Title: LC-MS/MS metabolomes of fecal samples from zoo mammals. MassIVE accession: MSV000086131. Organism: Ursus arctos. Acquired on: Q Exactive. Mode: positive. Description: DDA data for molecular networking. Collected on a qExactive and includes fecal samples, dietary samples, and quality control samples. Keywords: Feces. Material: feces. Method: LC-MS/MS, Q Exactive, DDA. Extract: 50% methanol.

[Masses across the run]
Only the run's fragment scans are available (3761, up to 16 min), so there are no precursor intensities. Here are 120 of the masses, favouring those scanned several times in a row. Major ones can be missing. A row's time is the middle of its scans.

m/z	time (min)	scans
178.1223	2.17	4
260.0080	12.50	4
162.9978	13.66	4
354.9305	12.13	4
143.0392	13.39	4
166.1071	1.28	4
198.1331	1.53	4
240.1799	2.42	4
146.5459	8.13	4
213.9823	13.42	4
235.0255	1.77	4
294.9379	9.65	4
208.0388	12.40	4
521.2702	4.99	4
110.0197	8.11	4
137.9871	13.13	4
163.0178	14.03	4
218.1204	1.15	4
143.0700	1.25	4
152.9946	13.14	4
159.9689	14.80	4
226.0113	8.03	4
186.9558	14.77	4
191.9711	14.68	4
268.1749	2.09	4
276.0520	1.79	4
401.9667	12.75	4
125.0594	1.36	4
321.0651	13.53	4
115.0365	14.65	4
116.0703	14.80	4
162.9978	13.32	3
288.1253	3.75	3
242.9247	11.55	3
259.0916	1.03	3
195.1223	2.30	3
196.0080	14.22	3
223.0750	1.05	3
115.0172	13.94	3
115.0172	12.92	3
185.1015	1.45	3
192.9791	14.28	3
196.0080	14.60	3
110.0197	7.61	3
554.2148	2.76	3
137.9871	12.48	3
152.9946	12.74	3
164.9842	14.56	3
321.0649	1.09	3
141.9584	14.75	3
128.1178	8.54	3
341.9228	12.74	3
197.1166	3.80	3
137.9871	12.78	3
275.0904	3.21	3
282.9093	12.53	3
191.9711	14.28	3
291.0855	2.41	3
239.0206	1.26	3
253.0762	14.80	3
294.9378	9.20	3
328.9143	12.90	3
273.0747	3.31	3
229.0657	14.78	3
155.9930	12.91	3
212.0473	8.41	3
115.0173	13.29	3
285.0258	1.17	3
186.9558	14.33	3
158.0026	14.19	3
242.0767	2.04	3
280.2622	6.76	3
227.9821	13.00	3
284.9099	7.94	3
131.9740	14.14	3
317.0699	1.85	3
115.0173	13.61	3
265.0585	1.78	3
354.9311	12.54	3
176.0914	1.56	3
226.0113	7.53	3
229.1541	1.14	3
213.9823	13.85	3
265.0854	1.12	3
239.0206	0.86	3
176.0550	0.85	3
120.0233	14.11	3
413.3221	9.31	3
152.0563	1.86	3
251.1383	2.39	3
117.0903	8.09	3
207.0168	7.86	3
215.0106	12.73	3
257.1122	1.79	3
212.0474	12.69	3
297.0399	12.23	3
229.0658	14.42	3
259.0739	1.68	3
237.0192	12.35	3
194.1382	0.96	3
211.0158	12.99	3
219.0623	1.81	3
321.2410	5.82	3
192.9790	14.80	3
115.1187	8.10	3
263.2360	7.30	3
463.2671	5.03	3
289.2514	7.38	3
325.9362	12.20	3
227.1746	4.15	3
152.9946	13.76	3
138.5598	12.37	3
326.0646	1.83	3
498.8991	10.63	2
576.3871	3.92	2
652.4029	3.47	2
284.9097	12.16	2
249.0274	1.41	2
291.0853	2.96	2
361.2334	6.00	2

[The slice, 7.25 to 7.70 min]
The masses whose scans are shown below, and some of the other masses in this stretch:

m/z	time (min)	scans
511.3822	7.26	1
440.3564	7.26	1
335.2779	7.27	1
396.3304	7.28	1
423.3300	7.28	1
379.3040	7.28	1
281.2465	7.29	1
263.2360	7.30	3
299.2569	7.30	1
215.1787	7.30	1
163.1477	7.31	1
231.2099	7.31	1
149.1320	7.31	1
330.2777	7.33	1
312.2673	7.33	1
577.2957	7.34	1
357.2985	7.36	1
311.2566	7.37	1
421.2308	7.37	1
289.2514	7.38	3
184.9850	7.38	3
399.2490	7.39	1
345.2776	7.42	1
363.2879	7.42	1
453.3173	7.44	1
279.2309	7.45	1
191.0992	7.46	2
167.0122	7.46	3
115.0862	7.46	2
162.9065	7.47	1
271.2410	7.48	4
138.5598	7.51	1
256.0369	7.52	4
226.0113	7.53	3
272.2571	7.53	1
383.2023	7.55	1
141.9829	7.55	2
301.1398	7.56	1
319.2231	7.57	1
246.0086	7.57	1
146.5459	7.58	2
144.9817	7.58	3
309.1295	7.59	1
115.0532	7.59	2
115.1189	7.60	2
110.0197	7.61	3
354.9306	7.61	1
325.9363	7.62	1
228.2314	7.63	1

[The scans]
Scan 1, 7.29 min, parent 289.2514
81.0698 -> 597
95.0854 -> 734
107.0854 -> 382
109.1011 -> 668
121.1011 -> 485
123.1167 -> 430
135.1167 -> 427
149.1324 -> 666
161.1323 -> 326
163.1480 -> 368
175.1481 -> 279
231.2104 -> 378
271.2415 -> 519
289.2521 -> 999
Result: Ion formula C20H33O+; adduct and structure open.
Fragment ions: 81.0698: C6H9+; 95.0854: C7H11+; 107.0854: C8H11+; 109.1011: C8H13+; 121.1011: C9H13+; 123.1167: C9H15+; 135.1167: C10H15+; 149.1324: C11H17+; 161.1323: C12H17+; 163.1480: C12H19+; 175.1481: C13H19+; 231.2104: C17H27+ (loss of C3H6O); 271.2415: C20H31+ (loss of H2O); 289.2521: C20H33O+ precursor

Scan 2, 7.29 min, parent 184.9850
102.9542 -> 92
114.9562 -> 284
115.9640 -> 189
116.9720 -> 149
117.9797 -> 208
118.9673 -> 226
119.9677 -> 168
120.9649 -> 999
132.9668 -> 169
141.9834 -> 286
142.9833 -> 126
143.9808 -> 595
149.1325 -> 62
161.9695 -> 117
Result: Likely inorganic or metal-containing ion.

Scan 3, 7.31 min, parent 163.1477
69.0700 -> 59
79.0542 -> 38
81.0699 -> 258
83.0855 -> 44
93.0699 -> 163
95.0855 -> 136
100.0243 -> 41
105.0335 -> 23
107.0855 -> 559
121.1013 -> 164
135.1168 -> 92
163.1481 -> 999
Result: Ion formula C12H19+; adduct and structure open.
Fragment ions: 69.0700: C5H9+ (loss of C7H10); 79.0542: C6H7+ (loss of C6H12); 81.0699: C6H9+ (loss of C6H10); 83.0855: C6H11+ (loss of C6H8); 93.0699: C7H9+ (loss of C5H10); 95.0855: C7H11+ (loss of C5H8); 107.0855: C8H11+ (loss of C4H8); 121.1013: C9H13+ (loss of C3H6); 135.1168: C10H15+ (loss of C2H4); 163.1481: C12H19+ precursor

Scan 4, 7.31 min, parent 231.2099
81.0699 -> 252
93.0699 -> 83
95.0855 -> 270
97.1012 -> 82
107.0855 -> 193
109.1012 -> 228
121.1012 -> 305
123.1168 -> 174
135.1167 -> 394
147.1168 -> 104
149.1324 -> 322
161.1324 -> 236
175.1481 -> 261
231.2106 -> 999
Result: Ion formula C17H27+; adduct and structure open.
Fragment ions: 81.0699: C6H9+; 93.0699: C7H9+; 95.0855: C7H11+; 97.1012: C7H13+; 107.0855: C8H11+; 109.1012: C8H13+; 121.1012: C9H13+; 123.1168: C9H15+; 135.1167: C10H15+ (loss of C7H12); 147.1168: C11H15+ (loss of C6H12); 149.1324: C11H17+ (loss of C6H10); 161.1324: C12H17+ (loss of C5H10); 175.1481: C13H19+ (loss of C4H8); 231.2106: C17H27+ precursor

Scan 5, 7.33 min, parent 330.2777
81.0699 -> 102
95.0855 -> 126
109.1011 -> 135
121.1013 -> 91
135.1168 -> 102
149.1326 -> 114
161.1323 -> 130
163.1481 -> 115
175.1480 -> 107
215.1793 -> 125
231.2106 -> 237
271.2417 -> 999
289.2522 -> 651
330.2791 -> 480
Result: Ion formula C22H36NO+; adduct and structure open.
Fragment ions: 81.0699: C6H9+; 95.0855: C7H11+; 109.1011: C8H13+; 121.1013: C9H13+; 135.1168: C10H15+; 149.1326: C11H17+; 161.1323: C12H17+; 163.1481: C12H19+; 175.1480: C13H19+; 215.1793: C16H23+; 231.2106: C17H27+ (loss of C5H9NO); 271.2417: C20H31+ (loss of C2H5NO); 289.2522: C20H33O+ (loss of C2H3N); 330.2791: C22H36NO+ precursor

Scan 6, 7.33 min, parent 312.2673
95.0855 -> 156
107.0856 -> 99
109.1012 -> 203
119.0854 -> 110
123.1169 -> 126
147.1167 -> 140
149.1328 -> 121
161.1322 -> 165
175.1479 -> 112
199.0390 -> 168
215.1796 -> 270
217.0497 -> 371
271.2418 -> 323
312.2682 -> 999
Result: Ion formula C22H34N+; adduct and structure open. Another ion of the same compound would help confirm this.
Fragment ions: 95.0855: C7H11+; 107.0856: C8H11+; 109.1012: C8H13+; 119.0854: C9H11+; 123.1169: C9H15+; 147.1167: C11H15+; 149.1328: C11H17+; 161.1322: C12H17+; 175.1479: C13H19+; 215.1796: C16H23+ (loss of C6H11N); 271.2418: C20H31+ (loss of C2H3N); 312.2682: C22H34N+ precursor

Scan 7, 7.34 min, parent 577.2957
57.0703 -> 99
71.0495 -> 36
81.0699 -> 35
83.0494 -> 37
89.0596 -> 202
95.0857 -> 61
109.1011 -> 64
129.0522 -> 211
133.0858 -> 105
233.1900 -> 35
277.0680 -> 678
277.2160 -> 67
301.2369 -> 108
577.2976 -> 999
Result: Fragments with one fitting formula: 133.0858 C6H13O3+, 109.1011 C8H13+, 95.0857 C7H11+, 89.0596 C4H9O2+, 83.0494 C5H7O+, 81.0699 C6H9+, 71.0495 C4H7O+, 57.0703 C4H9+. Commonly read as 133.0858 (polyethylene glycol unit), 89.0596 (polyethylene glycol unit), though other structures fit. Candidate ion formulas, none certain: C29H46NaO10+, score 0.25. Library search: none.

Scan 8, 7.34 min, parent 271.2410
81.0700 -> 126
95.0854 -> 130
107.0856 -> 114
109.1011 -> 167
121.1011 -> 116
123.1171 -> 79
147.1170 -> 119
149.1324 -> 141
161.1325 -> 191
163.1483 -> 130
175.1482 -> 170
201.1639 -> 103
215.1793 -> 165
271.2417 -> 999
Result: Ion formula C20H31+; adduct and structure open.
Fragment ions: 81.0700: C6H9+; 95.0854: C7H11+; 107.0856: C8H11+; 109.1011: C8H13+; 121.1011: C9H13+; 123.1171: C9H15+; 147.1170: C11H15+; 149.1324: C11H17+; 161.1325: C12H17+; 163.1483: C12H19+; 175.1482: C13H19+ (loss of C7H12); 201.1639: C15H21+ (loss of C5H10); 215.1793: C16H23+ (loss of C4H8); 271.2417: C20H31+ precursor

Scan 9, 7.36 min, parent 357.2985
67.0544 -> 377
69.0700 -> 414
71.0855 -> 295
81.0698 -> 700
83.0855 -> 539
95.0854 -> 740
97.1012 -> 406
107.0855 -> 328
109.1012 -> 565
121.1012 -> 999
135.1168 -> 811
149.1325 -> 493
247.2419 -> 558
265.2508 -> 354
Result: A weak lead: MG 18:1, C21H40O4, [M+H]+.
Fragment ions: 67.0544: C5H7+; 69.0700: C5H9+; 71.0855: C5H11+; 81.0698: C6H9+; 83.0855: C6H11+; 95.0854: C7H11+; 97.1012: C7H13+; 107.0855: C8H11+; 109.1012: C8H13+; 121.1012: C9H13+; 135.1168: C10H15+; 149.1325: C11H17+; 247.2419: C18H31+

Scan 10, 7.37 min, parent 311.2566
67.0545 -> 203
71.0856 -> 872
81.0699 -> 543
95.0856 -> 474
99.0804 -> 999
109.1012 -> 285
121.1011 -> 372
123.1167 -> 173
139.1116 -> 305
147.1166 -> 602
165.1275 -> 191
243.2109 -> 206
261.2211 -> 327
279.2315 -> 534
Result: A weak lead: FA 18:2;O methyl ester, C19H34O3, [M+H]+.
Fragment ions: 67.0545: C5H7+; 71.0856: C5H11+; 81.0699: C6H9+; 95.0856: C7H11+; 99.0804: C6H11O+; 109.1012: C8H13+; 121.1011: C9H13+; 123.1167: C9H15+; 139.1116: C9H15O+; 147.1166: C11H15+; 165.1275: C11H17O+; 243.2109: C18H27+; 261.2211: C18H29O+; 279.2315: C18H31O2+ (loss of CH4O)

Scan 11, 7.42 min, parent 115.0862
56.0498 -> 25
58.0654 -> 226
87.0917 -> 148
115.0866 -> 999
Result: Likely formula C5H10N2O ([M+H]+, ion C5H11N2O+).
Structure candidates for C5H10N2O [M+H]+, most likely first: 0.34 1,3-Dimethyl-2-imidazolidinone, CN1CCN(C)C1=O; 0.07 1-methylpiperazin-2-one, CN1CCNCC1=O; 0.59 other
Fragment ions: 56.0498: C3H6N+ (loss of C2H5NO); 58.0654: C3H8N+ (loss of C2H3NO); 87.0917: C4H11N2+ (loss of CO); 115.0866: C5H11N2O+ precursor

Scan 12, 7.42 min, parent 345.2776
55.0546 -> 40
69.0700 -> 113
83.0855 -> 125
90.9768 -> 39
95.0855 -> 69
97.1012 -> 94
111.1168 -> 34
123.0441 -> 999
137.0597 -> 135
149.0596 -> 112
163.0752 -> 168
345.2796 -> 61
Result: Ion formula C23H37O2+; adduct and structure open.
Fragment ions: 69.0700: C5H9+; 83.0855: C6H11+; 95.0855: C7H11+; 97.1012: C7H13+; 123.0441: C7H7O2+; 137.0597: C8H9O2+; 149.0596: C9H9O2+; 163.0752: C10H11O2+; 345.2796: C23H37O2+ precursor

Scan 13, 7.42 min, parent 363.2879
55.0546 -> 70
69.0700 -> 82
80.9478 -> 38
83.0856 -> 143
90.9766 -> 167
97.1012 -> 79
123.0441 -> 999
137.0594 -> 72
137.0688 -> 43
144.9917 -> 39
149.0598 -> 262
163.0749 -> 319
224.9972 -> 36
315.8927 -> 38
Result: Ion formula C23H39O3+; adduct and structure open.
Fragment ions: 55.0546: C4H7+; 69.0700: C5H9+; 83.0856: C6H11+; 97.1012: C7H13+; 123.0441: C7H7O2+; 137.0594: C8H9O2+; 149.0598: C9H9O2+; 163.0749: C10H11O2+

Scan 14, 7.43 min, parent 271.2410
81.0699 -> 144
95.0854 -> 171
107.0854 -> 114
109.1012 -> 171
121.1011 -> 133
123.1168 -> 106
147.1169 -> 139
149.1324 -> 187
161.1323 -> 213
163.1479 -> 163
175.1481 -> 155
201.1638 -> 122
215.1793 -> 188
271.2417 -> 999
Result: Ion formula C20H31+; adduct and structure open.
Fragment ions: 81.0699: C6H9+; 95.0854: C7H11+; 107.0854: C8H11+; 109.1012: C8H13+; 121.1011: C9H13+; 123.1168: C9H15+; 147.1169: C11H15+; 149.1324: C11H17+; 161.1323: C12H17+; 163.1479: C12H19+; 175.1481: C13H19+ (loss of C7H12); 201.1638: C15H21+ (loss of C5H10); 215.1793: C16H23+ (loss of C4H8); 271.2417: C20H31+ precursor

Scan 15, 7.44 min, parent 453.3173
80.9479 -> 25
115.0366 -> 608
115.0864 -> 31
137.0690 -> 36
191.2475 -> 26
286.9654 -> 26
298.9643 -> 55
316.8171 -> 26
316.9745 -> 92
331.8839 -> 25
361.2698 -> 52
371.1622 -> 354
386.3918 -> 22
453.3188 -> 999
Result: Best ion formula, uncertain: C24H46NaO6+. A better scan would help confirm this.
Fragment ions: 115.0366: C3H8NaO3+; 453.3188: C24H46NaO6+ precursor

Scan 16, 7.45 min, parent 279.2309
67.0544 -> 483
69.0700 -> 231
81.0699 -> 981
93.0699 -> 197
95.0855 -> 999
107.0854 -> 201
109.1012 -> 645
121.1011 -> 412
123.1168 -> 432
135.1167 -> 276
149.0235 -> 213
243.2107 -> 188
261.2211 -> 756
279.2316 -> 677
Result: Ion formula C18H31O2+; adduct and structure open. Likely class: Fatty Acyls.
Fragment ions: 67.0544: C5H7+; 69.0700: C5H9+; 81.0699: C6H9+; 93.0699: C7H9+; 95.0855: C7H11+; 107.0854: C8H11+; 109.1012: C8H13+; 121.1011: C9H13+; 123.1168: C9H15+; 135.1167: C10H15+; 243.2107: C18H27+ (loss of 2 H2O); 261.2211: C18H29O+ (loss of H2O); 279.2316: C18H31O2+ precursor

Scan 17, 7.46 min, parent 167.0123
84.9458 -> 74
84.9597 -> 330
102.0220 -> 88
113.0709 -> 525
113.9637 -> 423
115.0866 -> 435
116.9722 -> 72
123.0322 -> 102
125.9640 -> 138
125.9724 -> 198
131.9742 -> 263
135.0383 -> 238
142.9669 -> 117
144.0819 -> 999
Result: Likely inorganic or metal-containing ion. A better scan would help confirm this.

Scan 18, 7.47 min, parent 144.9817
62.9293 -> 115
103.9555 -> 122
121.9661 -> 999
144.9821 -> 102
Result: Likely inorganic or metal-containing ion.

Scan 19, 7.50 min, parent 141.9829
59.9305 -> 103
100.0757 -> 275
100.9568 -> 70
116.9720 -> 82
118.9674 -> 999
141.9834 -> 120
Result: Likely inorganic or metal-containing ion.

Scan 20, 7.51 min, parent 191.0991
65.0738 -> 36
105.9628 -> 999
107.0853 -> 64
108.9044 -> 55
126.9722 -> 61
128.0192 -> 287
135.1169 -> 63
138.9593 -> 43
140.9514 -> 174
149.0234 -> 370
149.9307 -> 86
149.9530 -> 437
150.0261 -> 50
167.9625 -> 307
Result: Formula: undetermined. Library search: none.

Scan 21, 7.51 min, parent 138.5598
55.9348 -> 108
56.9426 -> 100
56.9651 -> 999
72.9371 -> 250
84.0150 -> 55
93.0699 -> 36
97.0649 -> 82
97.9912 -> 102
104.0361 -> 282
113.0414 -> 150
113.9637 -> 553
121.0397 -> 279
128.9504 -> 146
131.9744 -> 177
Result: Likely inorganic or metal-containing ion.

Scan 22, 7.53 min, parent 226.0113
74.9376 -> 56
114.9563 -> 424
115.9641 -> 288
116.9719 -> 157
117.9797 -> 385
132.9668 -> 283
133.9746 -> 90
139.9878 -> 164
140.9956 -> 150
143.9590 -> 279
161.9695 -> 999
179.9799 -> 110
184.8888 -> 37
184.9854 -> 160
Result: Likely inorganic or metal-containing ion.

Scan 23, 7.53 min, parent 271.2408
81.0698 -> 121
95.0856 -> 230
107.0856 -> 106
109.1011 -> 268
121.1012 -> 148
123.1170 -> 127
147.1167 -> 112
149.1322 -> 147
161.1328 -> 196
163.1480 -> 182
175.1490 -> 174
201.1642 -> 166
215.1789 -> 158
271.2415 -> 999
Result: Ion formula C20H31+; adduct and structure open.
Fragment ions: 81.0698: C6H9+; 95.0856: C7H11+; 107.0856: C8H11+; 109.1011: C8H13+; 121.1012: C9H13+; 123.1170: C9H15+; 147.1167: C11H15+; 149.1322: C11H17+; 161.1328: C12H17+; 163.1480: C12H19+; 175.1490: C13H19+ (loss of C7H12); 201.1642: C15H21+ (loss of C5H10); 215.1789: C16H23+ (loss of C4H8); 271.2415: C20H31+ precursor

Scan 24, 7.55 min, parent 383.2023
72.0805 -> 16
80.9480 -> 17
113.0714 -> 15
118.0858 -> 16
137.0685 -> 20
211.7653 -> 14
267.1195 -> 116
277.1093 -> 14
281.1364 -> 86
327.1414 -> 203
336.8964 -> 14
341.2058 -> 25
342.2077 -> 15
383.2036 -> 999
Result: Tentatively Tributyl citrate, CCCCOC(=O)CC(O)(CC(=O)OCCCC)C(=O)OCCCC (C18H32O7, [M+Na]+). Likely class: Carboxylic acids and derivatives.
Structure candidates for C18H32O7 [M+Na]+, most likely first: 0.70 Tributyl citrate, CCCCOC(=O)CC(O)(CC(=O)OCCCC)C(=O)OCCCC; 0.12 tris(2-methylpropyl) 2-hydroxypropane-1,2,3-tricarboxylate, CC(C)COC(=O)CC(O)(CC(=O)OCC(C)C)C(=O)OCC(C)C; 0.18 other
Fragment ions: 267.1195: C12H20NaO5+; 281.1364: C13H22NaO5+; 327.1414: C14H24NaO7+ (loss of C4H8); 383.2036: C18H32NaO7+ precursor

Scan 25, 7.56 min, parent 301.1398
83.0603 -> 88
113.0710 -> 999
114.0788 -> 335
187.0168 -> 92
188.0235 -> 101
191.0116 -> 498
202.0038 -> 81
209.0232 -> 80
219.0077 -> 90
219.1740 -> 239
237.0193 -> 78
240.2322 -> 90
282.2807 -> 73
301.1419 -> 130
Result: Best ion formula, uncertain: C16H22NaO4+. Another ion of the same compound would help confirm this. Much of the strong signal is not assigned to this ion.

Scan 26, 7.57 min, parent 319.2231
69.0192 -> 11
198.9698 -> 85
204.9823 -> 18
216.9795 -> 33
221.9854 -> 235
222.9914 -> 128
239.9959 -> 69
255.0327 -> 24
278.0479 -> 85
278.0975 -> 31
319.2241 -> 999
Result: Best ion formula, uncertain: C18H32NaO3+. Another ion of the same compound would help confirm this.

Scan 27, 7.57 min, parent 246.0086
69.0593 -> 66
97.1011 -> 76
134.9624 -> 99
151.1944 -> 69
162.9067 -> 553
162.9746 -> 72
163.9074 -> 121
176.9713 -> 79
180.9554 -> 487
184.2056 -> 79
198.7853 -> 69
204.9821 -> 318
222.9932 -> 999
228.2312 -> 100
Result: Likely inorganic or metal-containing ion.

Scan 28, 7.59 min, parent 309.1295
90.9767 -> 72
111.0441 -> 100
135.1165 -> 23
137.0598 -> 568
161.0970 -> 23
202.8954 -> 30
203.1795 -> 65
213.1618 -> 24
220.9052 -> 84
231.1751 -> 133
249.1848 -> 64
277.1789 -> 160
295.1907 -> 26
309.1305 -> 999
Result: Best ion formula, uncertain: C12H17N6O4+. The call may need more than this one scan.
Fragment ions: 111.0441: C6H7O2+; 137.0598: C8H9O2+; 309.1305: C12H17N6O4+ precursor

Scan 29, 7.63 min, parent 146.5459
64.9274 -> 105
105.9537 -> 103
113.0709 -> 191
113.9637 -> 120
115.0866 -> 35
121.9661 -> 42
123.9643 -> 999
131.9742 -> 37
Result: Likely inorganic or metal-containing ion.

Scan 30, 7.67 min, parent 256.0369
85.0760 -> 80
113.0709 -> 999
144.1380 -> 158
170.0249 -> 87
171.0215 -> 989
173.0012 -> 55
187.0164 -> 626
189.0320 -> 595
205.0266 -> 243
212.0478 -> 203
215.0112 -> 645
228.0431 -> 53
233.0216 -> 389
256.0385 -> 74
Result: Mass differences fit CO2 to 212.0478. Fragments with one fitting formula: 113.0709 C5H9N2O+. Formula: undetermined. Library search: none.

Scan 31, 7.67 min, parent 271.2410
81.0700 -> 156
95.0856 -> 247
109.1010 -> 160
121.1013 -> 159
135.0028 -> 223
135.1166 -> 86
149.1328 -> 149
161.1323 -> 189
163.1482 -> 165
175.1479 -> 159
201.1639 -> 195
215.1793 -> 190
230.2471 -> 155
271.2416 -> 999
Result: Ion formula C20H31+; adduct and structure open.
Fragment ions: 81.0700: C6H9+; 95.0856: C7H11+; 109.1010: C8H13+; 121.1013: C9H13+; 135.1166: C10H15+; 149.1328: C11H17+; 161.1323: C12H17+; 163.1482: C12H19+; 175.1479: C13H19+ (loss of C7H12); 201.1639: C15H21+ (loss of C5H10); 215.1793: C16H23+ (loss of C4H8); 271.2416: C20H31+ precursor

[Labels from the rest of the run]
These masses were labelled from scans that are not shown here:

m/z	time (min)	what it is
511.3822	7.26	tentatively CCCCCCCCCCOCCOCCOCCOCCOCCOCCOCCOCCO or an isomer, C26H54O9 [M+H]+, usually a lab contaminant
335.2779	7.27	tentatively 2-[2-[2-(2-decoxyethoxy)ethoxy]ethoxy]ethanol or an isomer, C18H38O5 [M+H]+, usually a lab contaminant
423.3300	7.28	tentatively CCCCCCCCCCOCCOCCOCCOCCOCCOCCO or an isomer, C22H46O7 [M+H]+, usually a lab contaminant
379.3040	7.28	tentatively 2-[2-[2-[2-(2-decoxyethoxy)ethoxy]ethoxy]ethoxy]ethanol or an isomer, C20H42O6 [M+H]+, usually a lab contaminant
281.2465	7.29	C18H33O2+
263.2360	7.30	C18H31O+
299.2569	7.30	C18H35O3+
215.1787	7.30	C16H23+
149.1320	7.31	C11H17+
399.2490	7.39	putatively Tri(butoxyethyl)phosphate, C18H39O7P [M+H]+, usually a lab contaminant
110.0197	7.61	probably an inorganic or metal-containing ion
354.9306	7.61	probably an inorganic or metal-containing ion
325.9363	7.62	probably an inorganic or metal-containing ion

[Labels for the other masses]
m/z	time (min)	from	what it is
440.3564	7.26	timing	probably [M+NH4]+ of the molecule that gives 423.3300 (tentatively CCCCCCCCCCOCCOCCOCCOCCOCCOCCO or an isomer), usually a lab contaminant
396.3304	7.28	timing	probably [M+NH4]+ of the molecule that gives 379.3040 (C20H42O6), usually a lab contaminant
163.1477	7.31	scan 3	C12H19+
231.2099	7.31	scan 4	C17H27+
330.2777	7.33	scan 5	C22H36NO+
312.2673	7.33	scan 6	probably C22H34N+
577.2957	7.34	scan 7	not assigned
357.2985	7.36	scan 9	tentatively MG 18:1, C21H40O4 [M+H]+
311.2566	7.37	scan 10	tentatively FA 18:2;O methyl ester, C19H34O3 [M+H]+
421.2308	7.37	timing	probably [M+Na]+ of the molecule that gives 399.2490 (putatively Tri(butoxyethyl)phosphate), usually a lab contaminant
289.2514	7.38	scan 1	C20H33O+
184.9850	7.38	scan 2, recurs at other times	probably an inorganic or metal-containing ion (perhaps background, or a peak's tail)
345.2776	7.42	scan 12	C23H37O2+
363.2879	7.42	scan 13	C23H39O3+
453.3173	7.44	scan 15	tentatively C24H46NaO6+
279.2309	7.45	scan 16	C18H31O2+
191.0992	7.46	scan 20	not assigned
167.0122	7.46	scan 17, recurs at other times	probably an inorganic or metal-containing ion (perhaps background, or a peak's tail)
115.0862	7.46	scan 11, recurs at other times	probably C5H10N2O [M+H]+ (perhaps background, or a peak's tail)
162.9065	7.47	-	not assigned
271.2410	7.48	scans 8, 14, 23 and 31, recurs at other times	C20H31+ (perhaps background, or a peak's tail)
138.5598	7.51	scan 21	probably an inorganic or metal-containing ion
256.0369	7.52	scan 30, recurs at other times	not assigned (perhaps background, or a peak's tail)
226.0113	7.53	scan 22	probably an inorganic or metal-containing ion
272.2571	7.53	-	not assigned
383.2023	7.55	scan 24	tentatively Tributyl citrate, C18H32O7 [M+Na]+, usually a lab contaminant
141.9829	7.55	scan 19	probably an inorganic or metal-containing ion
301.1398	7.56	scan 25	tentatively C16H22NaO4+ (the spectrum may be mixed)
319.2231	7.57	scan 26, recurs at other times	tentatively C18H32NaO3+ (perhaps background, or a peak's tail)
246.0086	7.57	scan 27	probably an inorganic or metal-containing ion
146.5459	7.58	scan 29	probably an inorganic or metal-containing ion
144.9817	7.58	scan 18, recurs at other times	probably an inorganic or metal-containing ion (perhaps background, or a peak's tail)
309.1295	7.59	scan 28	tentatively C12H17N6O4+
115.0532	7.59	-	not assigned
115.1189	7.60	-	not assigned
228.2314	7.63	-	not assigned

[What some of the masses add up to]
- At 7.28 min, 2 masses probably come from one molecule, tentatively CCCCCCCCCCOCCOCCOCCOCCOCCOCCO or an isomer (C22H46O7), usually a lab contaminant: 423.3300 [M+H]+ and 440.3564 [M+NH4]+.
- At 7.28 min, 2 masses probably come from one molecule, tentatively 2-[2-[2-[2-(2-decoxyethoxy)ethoxy]ethoxy]ethoxy]ethanol or an isomer (C20H42O6), usually a lab contaminant: 379.3040 [M+H]+ and 396.3304 [M+NH4]+.
- At 7.39 min, 2 masses probably come from one molecule, putatively Tri(butoxyethyl)phosphate (C18H39O7P), usually a lab contaminant: 399.2490 [M+H]+ and 421.2308 [M+Na]+.